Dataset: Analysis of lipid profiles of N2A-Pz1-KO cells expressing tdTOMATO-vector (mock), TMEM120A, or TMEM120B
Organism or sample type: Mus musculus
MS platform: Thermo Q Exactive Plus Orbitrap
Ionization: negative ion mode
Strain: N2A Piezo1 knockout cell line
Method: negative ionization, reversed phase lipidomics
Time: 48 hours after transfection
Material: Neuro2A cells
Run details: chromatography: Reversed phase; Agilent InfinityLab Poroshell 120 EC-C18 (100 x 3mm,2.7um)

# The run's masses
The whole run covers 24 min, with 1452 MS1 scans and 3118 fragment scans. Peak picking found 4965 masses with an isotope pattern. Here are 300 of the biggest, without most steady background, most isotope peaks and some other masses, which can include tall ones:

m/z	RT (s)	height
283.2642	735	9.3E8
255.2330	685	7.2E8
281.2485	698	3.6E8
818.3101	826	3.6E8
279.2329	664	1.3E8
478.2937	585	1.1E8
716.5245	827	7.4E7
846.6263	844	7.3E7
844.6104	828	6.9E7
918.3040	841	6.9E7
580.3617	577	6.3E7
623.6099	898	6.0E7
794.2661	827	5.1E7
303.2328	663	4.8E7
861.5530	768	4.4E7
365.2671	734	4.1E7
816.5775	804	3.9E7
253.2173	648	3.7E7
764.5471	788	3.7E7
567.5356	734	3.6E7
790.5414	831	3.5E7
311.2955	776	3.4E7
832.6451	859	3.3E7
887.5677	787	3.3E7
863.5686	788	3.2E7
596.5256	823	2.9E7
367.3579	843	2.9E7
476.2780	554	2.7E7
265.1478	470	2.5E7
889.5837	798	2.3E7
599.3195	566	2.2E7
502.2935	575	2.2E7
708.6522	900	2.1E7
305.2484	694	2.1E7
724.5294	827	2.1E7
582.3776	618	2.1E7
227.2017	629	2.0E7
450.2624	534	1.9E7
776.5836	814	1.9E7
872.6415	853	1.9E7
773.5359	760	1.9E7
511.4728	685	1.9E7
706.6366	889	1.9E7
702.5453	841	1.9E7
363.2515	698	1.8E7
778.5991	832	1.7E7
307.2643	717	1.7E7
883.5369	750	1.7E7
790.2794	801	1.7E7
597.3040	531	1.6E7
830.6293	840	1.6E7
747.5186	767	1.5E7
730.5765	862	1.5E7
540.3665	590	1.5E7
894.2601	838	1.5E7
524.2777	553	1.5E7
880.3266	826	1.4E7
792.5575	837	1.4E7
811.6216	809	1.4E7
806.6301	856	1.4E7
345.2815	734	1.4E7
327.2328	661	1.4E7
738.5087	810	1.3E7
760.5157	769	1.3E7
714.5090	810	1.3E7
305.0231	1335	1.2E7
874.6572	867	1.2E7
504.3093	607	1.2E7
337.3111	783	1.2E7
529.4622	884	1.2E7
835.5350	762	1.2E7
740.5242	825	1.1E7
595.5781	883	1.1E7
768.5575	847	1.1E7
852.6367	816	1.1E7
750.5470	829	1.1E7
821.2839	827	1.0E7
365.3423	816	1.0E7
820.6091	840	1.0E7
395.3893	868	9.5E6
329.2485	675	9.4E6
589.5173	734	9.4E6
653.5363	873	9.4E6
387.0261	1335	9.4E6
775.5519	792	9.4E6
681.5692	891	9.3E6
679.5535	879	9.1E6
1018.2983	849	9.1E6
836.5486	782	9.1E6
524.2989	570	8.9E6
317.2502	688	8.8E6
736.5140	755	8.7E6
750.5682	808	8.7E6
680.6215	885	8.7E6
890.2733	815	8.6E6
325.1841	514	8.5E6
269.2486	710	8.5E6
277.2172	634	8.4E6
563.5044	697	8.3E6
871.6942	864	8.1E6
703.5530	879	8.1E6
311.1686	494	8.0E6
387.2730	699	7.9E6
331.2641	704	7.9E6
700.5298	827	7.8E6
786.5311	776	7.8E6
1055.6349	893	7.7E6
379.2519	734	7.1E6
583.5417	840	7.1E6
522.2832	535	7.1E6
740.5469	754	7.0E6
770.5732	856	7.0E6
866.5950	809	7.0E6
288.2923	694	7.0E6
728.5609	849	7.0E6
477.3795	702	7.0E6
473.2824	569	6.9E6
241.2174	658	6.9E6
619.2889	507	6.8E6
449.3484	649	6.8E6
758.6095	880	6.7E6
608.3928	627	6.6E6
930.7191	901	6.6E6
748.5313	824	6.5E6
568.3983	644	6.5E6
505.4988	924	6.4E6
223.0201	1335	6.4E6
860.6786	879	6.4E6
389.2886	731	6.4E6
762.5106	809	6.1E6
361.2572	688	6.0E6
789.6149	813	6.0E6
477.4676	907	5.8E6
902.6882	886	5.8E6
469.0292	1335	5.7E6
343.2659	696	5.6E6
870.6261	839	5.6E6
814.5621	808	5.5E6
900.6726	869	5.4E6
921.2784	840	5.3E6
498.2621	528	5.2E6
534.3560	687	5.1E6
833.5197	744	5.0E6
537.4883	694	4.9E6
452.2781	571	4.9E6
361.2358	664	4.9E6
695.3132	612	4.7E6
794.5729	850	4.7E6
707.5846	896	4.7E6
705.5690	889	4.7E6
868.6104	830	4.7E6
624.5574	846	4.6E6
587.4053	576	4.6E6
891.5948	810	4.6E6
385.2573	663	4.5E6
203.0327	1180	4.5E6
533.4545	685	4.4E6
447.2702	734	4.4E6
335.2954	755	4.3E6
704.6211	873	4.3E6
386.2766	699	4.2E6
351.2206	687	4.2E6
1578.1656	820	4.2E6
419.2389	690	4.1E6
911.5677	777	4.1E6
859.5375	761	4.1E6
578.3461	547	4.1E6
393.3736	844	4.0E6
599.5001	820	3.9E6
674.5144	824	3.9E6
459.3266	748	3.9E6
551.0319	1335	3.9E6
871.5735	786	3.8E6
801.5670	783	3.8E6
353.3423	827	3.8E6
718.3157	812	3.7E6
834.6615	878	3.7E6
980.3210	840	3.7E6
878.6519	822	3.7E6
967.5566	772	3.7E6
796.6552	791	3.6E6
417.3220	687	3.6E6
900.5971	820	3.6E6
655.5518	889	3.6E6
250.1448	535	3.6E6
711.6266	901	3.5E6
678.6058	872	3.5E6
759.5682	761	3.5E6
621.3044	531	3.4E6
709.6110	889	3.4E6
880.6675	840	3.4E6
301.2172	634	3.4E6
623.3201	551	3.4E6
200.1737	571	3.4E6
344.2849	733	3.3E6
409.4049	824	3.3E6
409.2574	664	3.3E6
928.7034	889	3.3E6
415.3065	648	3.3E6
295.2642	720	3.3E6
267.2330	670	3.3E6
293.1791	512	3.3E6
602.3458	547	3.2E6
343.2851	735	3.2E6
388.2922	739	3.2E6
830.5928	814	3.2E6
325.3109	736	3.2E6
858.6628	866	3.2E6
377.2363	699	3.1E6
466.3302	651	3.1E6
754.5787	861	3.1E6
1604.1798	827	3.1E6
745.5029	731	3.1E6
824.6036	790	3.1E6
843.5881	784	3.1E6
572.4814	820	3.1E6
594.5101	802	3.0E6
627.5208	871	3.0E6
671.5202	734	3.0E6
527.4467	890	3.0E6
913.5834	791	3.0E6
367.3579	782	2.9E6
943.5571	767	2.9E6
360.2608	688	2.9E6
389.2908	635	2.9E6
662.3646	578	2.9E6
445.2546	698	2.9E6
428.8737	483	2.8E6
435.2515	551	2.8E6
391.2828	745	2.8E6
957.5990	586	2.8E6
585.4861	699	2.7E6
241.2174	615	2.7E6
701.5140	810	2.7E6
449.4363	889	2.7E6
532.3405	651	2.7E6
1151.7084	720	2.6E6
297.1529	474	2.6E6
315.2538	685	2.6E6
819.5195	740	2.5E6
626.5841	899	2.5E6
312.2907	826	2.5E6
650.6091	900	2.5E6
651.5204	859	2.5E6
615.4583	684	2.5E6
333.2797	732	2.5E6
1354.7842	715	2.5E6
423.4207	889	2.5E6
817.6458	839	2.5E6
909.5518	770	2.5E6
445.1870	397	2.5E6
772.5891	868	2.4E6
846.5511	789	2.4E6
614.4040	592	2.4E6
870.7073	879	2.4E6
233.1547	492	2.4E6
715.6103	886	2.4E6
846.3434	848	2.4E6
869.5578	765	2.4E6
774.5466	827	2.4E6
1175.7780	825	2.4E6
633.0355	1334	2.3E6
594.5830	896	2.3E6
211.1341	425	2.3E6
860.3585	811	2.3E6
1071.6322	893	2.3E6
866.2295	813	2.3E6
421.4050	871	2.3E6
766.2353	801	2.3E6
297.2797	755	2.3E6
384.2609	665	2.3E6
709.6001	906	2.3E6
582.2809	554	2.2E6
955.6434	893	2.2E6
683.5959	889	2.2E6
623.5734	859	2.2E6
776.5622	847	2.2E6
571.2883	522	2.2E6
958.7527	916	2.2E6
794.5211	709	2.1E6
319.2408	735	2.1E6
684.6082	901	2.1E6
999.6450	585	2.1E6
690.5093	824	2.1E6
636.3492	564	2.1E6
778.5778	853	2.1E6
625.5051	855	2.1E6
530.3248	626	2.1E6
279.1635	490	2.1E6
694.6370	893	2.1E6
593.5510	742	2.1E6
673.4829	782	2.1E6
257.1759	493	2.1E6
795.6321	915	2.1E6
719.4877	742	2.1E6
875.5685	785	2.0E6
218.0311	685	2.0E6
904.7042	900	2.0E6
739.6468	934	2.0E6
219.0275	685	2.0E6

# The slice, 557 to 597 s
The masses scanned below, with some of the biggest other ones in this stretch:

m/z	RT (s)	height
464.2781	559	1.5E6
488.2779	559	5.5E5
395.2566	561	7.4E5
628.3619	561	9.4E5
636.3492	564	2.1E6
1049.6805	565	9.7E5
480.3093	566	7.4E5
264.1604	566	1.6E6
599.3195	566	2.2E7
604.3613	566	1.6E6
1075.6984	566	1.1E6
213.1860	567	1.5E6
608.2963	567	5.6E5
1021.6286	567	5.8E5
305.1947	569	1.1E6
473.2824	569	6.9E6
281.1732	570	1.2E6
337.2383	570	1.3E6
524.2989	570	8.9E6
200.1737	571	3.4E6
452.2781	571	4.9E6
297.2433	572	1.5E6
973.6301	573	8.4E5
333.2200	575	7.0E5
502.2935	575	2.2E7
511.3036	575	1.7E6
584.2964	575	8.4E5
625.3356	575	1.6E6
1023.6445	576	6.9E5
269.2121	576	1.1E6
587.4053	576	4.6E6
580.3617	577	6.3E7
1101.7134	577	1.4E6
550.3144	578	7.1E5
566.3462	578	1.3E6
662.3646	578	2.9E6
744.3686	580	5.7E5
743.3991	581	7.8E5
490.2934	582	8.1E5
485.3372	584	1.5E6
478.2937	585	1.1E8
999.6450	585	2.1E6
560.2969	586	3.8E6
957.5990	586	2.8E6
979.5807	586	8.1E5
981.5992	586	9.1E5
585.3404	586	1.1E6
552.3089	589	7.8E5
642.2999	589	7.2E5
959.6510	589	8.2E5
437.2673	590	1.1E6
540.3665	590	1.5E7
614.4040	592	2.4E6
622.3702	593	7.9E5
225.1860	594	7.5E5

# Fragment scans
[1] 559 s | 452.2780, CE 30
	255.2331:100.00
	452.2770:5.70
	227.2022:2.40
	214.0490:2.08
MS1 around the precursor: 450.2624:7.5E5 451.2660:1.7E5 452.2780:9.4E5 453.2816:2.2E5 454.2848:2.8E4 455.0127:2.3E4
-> lysophosphatidylethanolamine; LPE 16:0; C21H44NO7P; [M-H]-.
Fragment ions: 452.2770 C21H43NO7P- precursor; 255.2331 C16H31O2-

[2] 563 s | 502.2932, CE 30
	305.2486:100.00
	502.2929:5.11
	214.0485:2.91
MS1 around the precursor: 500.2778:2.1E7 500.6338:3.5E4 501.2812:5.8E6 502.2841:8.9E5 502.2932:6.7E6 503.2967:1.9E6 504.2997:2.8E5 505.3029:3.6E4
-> Level 3: LPE 20:3 | C25H46NO7P | [M-H]-.
Fragment ions: 502.2929 C25H45NO7P- precursor; 305.2486 C20H33O2-

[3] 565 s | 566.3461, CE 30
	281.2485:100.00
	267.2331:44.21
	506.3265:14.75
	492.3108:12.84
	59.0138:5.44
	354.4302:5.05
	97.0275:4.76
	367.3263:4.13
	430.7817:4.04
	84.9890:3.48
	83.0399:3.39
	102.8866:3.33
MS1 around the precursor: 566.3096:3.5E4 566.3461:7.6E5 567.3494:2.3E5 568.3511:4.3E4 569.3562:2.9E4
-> Fragments are those of a lysophosphatidylcholine. Mass fits LPC 18:1, C26H52NO7P, as [M+HCOO]-.
Fragment ions: 506.3265 C25H49NO7P- loss of C2H4O2; 492.3108 C24H47NO7P- loss of C3H6O2; 281.2485 C18H33O2-; 267.2331 C17H31O2-; 59.0138 C2H3O2-

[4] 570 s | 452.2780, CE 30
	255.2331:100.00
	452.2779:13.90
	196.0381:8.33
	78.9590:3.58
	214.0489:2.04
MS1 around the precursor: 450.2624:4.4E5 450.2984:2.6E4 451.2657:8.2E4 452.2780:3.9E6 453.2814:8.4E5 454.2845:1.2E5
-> Lipid: LPE 16:0 (C21H44NO7P, [M-H]-).
Fragment ions: 452.2779 C21H43NO7P- precursor; 255.2331 C16H31O2-; 196.0381 C5H11NO5P-

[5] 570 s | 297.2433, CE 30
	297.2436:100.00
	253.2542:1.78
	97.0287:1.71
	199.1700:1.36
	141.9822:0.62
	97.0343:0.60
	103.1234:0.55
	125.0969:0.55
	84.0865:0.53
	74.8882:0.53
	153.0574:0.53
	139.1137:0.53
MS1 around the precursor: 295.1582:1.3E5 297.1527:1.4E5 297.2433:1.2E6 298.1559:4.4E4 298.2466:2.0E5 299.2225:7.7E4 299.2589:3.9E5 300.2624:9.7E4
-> The ion is C18H33O3-.
Fragment ions: 297.2436 C18H33O3- precursor; 253.2542 C17H33O- loss of CO2; 199.1700 C12H23O2- loss of C6H10O; 139.1137 C9H15O-; 125.0969 C8H13O-; 97.0287 C5H5O2-

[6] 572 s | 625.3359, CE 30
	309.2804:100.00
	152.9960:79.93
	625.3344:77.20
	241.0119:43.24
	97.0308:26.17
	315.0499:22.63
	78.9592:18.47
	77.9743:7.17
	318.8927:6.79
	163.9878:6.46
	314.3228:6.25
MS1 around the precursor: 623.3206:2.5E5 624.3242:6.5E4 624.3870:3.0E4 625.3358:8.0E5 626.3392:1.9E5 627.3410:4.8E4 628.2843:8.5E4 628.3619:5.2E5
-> LPI 20:1, C29H55O12P, [M-H]-; lysophosphatidylinositol by its class-specific fragments.
Fragment ions: 625.3344 C29H54O12P- precursor; 309.2804 C20H37O2-; 241.0119 C6H10O8P-; 152.9960 C3H6O5P-; 78.9592 O3P-

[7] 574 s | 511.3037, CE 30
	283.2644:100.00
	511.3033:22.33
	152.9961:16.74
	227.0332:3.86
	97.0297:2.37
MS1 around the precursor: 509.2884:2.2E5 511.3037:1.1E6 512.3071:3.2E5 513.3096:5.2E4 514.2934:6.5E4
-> Level 3: LPG 18:0 | C24H49O9P | [M-H]-. Branching and the place of the chain on the backbone are not determined.
Fragment ions: 511.3033 C24H48O9P- precursor; 283.2644 C18H35O2-; 152.9961 C3H6O5P-

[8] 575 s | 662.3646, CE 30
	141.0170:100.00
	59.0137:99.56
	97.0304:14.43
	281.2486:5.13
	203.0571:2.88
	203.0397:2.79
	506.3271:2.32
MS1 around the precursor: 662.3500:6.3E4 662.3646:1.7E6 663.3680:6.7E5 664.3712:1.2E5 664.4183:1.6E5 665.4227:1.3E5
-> Low-mass fragments fit 97.0304 C5H5O2-, 59.0137 C2H3O2-. No confident formula. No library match.

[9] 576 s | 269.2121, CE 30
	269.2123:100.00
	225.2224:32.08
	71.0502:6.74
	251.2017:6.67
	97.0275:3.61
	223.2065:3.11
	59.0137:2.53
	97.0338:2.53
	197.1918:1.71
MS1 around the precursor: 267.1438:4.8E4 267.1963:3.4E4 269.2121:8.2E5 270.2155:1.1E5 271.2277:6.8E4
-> The ion is C16H29O3-. Class: Fatty Acyls.
Fragment ions: 269.2123 C16H29O3- precursor; 251.2017 C16H27O2- loss of H2O; 225.2224 C15H29O- loss of CO2; 223.2065 C15H27O- loss of CH2O2; 197.1918 C13H25O- loss of C3H4O2; 71.0502 C4H7O-; 59.0137 C2H3O2-

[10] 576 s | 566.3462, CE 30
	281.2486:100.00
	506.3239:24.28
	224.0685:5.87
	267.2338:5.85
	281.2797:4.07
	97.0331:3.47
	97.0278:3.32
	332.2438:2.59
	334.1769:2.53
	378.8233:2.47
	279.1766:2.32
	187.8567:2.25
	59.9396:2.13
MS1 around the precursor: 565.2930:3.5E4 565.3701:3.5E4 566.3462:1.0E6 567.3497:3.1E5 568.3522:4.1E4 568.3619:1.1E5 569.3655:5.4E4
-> Fragments are those of a lysophosphatidylcholine. Mass fits LPC 18:1, C26H52NO7P, as [M+HCOO]-. The chain is known only by its carbons and double bonds.
Fragment ions: 506.3239 C25H49NO7P- loss of C2H4O2; 281.2486 C18H33O2-; 267.2338 C17H31O2-; 224.0685 C7H15NO5P-

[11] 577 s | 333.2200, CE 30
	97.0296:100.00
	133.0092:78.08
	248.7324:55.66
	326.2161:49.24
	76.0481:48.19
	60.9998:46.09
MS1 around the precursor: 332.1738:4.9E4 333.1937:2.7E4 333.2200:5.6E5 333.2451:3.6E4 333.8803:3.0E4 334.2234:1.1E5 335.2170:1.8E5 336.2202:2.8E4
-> Best ion formula, uncertain: C18H34ClO3-. Another ion of the same compound would help confirm this. Some main peaks are unassigned, so the spectrum may be mixed.

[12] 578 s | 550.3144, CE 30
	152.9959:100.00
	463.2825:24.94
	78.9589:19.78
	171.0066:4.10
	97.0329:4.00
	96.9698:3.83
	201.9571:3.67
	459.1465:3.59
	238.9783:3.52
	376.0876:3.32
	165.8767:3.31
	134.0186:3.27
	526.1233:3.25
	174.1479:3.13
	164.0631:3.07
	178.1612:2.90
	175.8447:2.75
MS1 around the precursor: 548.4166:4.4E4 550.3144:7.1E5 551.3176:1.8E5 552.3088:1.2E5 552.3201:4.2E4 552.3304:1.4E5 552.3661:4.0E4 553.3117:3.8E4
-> Likely formula C26H50NO9P ([M-H]-, ion C26H49NO9P-). Class: Glycerophospholipids.
Fragment ions: 463.2825 C23H44O7P- loss of C3H5NO2; 171.0066 C3H8O6P-; 152.9959 C3H6O5P-; 78.9589 O3P-

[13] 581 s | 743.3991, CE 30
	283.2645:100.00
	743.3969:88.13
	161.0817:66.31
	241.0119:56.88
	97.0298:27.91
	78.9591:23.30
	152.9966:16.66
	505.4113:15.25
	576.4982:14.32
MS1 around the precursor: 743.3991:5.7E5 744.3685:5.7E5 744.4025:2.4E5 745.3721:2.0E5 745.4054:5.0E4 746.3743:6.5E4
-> Formula candidates: C34H64O15P- 0.77. Top candidate: [M-H]- of C34H65O15P. Under C34H64O15P-: fragment formulas: 505.4113 C28H57O7-, 283.2645 C18H35O2-, 241.0119 C6H10O8P-, 161.0817 C7H13O4-, 152.9966 C3H6O5P-, 97.0298 C5H5O2-, 78.9591 O3P-. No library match.

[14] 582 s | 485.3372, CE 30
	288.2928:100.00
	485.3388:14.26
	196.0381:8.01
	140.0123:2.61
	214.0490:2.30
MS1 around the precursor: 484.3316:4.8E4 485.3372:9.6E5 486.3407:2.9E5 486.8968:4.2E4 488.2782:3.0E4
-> Formula candidates: C22H50N2O7P- 0.37. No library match.

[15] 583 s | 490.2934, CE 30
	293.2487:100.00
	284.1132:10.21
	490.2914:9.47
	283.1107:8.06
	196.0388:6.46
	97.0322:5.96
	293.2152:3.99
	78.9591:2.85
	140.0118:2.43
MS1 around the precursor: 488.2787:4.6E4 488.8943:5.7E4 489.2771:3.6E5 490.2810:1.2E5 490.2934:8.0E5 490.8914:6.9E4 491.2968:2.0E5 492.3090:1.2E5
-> lysophosphatidylethanolamine; LPE 19:2; C24H46NO7P; [M-H]-.
Fragment ions: 490.2914 C24H45NO7P- precursor; 293.2487 C19H33O2-; 196.0388 C5H11NO5P-

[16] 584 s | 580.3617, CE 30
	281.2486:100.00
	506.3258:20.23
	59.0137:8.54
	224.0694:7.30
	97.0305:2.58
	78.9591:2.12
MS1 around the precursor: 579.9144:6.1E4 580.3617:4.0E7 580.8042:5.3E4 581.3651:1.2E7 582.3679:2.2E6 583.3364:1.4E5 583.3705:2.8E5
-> This mass peaks at the same time as that of scan 3, and together they fit one molecule, C26H52NO7P, as [M+HCOO]- there and [M+CH3COO]- here. Tentatively the lipid LPC 18:1 (C26H52NO7P, [M+CH3COO]-).
Fragment ions: 506.3258 C25H49NO7P- loss of C3H6O2; 281.2486 C18H33O2-; 224.0694 C7H15NO5P-; 59.0137 C2H3O2-

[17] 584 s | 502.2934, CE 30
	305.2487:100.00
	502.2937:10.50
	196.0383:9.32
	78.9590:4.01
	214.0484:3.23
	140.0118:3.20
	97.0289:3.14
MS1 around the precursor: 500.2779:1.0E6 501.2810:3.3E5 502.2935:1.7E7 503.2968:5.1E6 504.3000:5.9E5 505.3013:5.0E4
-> [M-H]- of LPE 20:3, C25H46NO7P (rule-based lipid annotation).
Fragment ions: 502.2937 C25H45NO7P- precursor; 305.2487 C20H33O2-; 196.0383 C5H11NO5P-; 78.9590 O3P-

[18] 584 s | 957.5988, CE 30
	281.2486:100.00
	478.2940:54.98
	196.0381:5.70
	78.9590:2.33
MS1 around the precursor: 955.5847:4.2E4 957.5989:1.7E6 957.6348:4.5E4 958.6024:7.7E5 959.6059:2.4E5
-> Best ion formula, uncertain: C46H91N2O14P2-. Class: Glycerophospholipids.
Fragment ions: 281.2486 C18H33O2-; 196.0381 C5H11NO5P-

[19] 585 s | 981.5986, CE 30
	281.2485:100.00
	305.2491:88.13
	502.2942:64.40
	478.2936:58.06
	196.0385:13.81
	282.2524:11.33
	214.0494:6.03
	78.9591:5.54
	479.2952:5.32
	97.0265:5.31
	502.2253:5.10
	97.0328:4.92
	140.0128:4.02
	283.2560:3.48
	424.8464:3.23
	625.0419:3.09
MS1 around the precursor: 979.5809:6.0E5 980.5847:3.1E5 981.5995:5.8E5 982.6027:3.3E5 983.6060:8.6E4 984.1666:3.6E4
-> Best ion formula, uncertain: C48H91N2O14P2-. Another ion of the same compound would help confirm this.
Fragment ions: 305.2491 C20H33O2-; 281.2485 C18H33O2-; 214.0494 C5H13NO6P-; 196.0385 C5H11NO5P-; 140.0128 C2H7NO4P-; 78.9591 O3P-

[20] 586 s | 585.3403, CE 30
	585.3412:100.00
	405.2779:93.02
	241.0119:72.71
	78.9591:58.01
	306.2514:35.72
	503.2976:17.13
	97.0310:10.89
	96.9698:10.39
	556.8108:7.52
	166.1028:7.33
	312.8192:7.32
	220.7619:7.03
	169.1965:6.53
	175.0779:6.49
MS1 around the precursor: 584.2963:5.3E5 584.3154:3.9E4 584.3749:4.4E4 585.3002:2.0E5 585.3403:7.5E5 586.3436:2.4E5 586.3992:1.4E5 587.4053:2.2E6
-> Likely formula C27H55O11P ([M-H]-, ion C27H54O11P-). Class: Glycerophospholipids.
Fragment ions: 585.3412 C27H54O11P- precursor; 503.2976 C22H48O10P- loss of C5H6O; 405.2779 C21H42O5P-; 241.0119 C6H10O8P-; 169.1965 C12H25-; 96.9698 H2O4P-; 78.9591 O3P-

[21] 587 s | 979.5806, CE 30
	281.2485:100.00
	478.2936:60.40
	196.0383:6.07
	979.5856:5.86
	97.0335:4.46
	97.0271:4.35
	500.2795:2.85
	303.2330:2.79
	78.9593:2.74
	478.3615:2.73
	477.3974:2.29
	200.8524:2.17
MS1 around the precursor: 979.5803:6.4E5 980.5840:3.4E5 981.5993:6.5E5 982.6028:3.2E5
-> Best ion formula, uncertain: C46H90N2NaO14P2-. Another ion of the same compound would help confirm this.
Fragment ions: 979.5856 C46H90N2NaO14P2- precursor; 281.2485 C18H33O2-; 97.0271 C3H6NaO2-

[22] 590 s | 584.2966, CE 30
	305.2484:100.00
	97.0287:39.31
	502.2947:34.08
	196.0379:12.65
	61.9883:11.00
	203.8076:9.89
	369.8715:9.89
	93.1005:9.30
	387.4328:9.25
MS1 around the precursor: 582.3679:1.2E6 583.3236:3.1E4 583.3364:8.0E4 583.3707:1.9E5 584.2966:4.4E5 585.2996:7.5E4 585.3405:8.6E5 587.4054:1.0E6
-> This mass peaks at the same time as that of scan 2, and the two masses fit one molecule, C25H46NO7P, as [M-H]- there and [M-H+CH3COONa]- here. From this scan alone: Formula candidates: C29H47NO9P- 0.20. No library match.

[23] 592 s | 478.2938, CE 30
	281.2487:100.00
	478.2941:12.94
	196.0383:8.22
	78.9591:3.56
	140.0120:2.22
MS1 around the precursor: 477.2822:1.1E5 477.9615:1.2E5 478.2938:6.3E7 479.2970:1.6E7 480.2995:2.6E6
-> Level 3: LPE 18:1 | C23H46NO7P | [M-H]-.
Fragment ions: 478.2941 C23H45NO7P- precursor; 281.2487 C18H33O2-; 196.0383 C5H11NO5P-

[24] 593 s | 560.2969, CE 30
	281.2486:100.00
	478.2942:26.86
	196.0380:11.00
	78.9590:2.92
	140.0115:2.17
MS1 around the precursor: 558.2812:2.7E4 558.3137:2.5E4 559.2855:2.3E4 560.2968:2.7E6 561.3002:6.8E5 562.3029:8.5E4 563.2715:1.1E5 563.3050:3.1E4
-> Comes out with scan 23, and the two masses fit one molecule, C23H46NO7P, as [M-H]- there and [M-H+CH3COONa]- here. From this scan alone: Formula candidates: C27H47NO9P- 0.35. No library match.

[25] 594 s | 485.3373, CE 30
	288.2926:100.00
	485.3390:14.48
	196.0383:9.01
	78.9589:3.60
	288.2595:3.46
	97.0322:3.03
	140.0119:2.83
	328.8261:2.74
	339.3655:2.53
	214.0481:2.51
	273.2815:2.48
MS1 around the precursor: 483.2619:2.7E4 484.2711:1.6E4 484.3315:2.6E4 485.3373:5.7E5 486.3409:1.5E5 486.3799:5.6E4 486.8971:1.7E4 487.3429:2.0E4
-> Formula candidates: C22H50N2O7P- 0.42. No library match.

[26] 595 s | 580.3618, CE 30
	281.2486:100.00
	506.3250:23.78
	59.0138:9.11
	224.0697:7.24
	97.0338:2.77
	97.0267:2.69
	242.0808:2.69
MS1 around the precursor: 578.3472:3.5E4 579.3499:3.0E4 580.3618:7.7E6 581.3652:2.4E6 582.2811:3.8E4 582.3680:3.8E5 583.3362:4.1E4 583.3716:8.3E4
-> This mass peaks at the same time as that of scan 3, and together they fit one molecule, C26H52NO7P, as [M+HCOO]- there and [M+CH3COO]- here. Tentatively the lipid LPC 18:1 (C26H52NO7P, [M+CH3COO]-).
Fragment ions: 506.3250 C25H49NO7P- loss of C3H6O2; 281.2486 C18H33O2-; 224.0697 C7H15NO5P-; 59.0138 C2H3O2-

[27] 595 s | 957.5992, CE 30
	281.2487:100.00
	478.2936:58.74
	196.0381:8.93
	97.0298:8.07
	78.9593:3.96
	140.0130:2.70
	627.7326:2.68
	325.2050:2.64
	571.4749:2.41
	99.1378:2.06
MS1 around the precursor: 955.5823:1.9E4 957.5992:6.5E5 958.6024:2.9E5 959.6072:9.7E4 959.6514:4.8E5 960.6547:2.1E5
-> Comes out with scan 23, and together they fit one molecule, C23H46NO7P, as [M-H]- there and [2M-H]- here. That would make the ion C46H91N2O14P2-.
Fragment ions: 281.2487 C18H33O2-; 196.0381 C5H11NO5P-; 97.0298 C5H5O2-

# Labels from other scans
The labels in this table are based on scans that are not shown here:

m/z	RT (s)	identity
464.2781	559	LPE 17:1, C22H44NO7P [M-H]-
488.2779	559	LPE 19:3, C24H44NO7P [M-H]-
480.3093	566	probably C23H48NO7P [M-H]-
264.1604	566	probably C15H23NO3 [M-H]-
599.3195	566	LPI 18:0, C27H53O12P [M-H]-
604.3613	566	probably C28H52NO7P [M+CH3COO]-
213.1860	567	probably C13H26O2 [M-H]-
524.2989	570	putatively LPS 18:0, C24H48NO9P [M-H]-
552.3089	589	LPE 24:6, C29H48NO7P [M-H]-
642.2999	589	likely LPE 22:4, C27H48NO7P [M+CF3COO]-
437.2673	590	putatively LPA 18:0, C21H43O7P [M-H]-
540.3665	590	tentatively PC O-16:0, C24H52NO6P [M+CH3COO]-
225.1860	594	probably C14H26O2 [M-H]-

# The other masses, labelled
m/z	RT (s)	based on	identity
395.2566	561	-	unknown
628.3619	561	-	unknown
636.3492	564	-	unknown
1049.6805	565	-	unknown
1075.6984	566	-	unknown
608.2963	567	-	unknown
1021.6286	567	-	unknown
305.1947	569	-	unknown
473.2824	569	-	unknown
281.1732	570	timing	probably [M-H+HCOONa]- of the molecule that gives 213.1860 (C13H26O2)
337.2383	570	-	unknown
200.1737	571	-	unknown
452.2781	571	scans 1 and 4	LPE 16:0, C21H44NO7P [M-H]-
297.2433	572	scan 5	C18H33O3-
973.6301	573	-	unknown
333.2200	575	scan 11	tentatively C18H34ClO3- (the spectrum may be mixed)
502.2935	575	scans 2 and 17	LPE 20:3, C25H46NO7P [M-H]-
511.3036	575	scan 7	LPG 18:0, C24H49O9P [M-H]-
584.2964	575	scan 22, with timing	probably [M-H+CH3COONa]- of the molecule that gives 502.2935 (LPE 20:3)
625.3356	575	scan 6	LPI 20:1, C29H55O12P [M-H]-
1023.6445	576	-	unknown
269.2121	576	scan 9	C16H29O3-
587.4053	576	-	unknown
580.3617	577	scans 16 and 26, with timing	probably [M+CH3COO]- of the molecule that gives 566.3462 (LPC 18:1)
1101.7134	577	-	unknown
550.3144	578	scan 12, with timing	probably [M+CH3COO]- of the molecule that gives 490.2934 (LPE 19:2)
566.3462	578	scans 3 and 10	LPC 18:1, C26H52NO7P [M+HCOO]-
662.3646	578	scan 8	unknown
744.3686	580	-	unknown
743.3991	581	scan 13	unknown
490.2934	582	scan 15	LPE 19:2, C24H46NO7P [M-H]-
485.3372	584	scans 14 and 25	unknown
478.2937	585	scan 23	LPE 18:1, C23H46NO7P [M-H]-
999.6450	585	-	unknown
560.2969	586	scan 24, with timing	probably [M-H+CH3COONa]- of the molecule that gives 478.2937 (LPE 18:1)
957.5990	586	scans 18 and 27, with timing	probably [2M-H]- of the molecule that gives 478.2937 (LPE 18:1)
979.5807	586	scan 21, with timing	probably [2M+Na-2H]- of the molecule that gives 478.2937 (LPE 18:1)
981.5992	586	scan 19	tentatively C48H91N2O14P2-
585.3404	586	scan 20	probably C27H55O11P [M-H]-
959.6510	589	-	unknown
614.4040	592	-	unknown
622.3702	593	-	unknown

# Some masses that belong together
- At 567 s, 2 masses probably come from one molecule, C13H26O2: 213.1860 [M-H]- and 281.1732 [M-H+HCOONa]-.
- At 575 s, 2 masses probably come from one molecule, LPE 20:3 (C25H46NO7P): 502.2935 [M-H]- and 584.2964 [M-H+CH3COONa]-.
- At 578 s, 2 masses probably come from one molecule, LPC 18:1 (C26H52NO7P): 566.3462 [M+HCOO]- and 580.3617 [M+CH3COO]-.
- At 582 s, 2 masses probably come from one molecule, LPE 19:2 (C24H46NO7P): 490.2934 [M-H]- and 550.3144 [M+CH3COO]-.
- At 585 s, 4 masses probably come from one molecule, LPE 18:1 (C23H46NO7P): 478.2937 [M-H]-, 560.2969 [M-H+CH3COONa]-, 957.5990 [2M-H]- and 979.5807 [2M+Na-2H]-.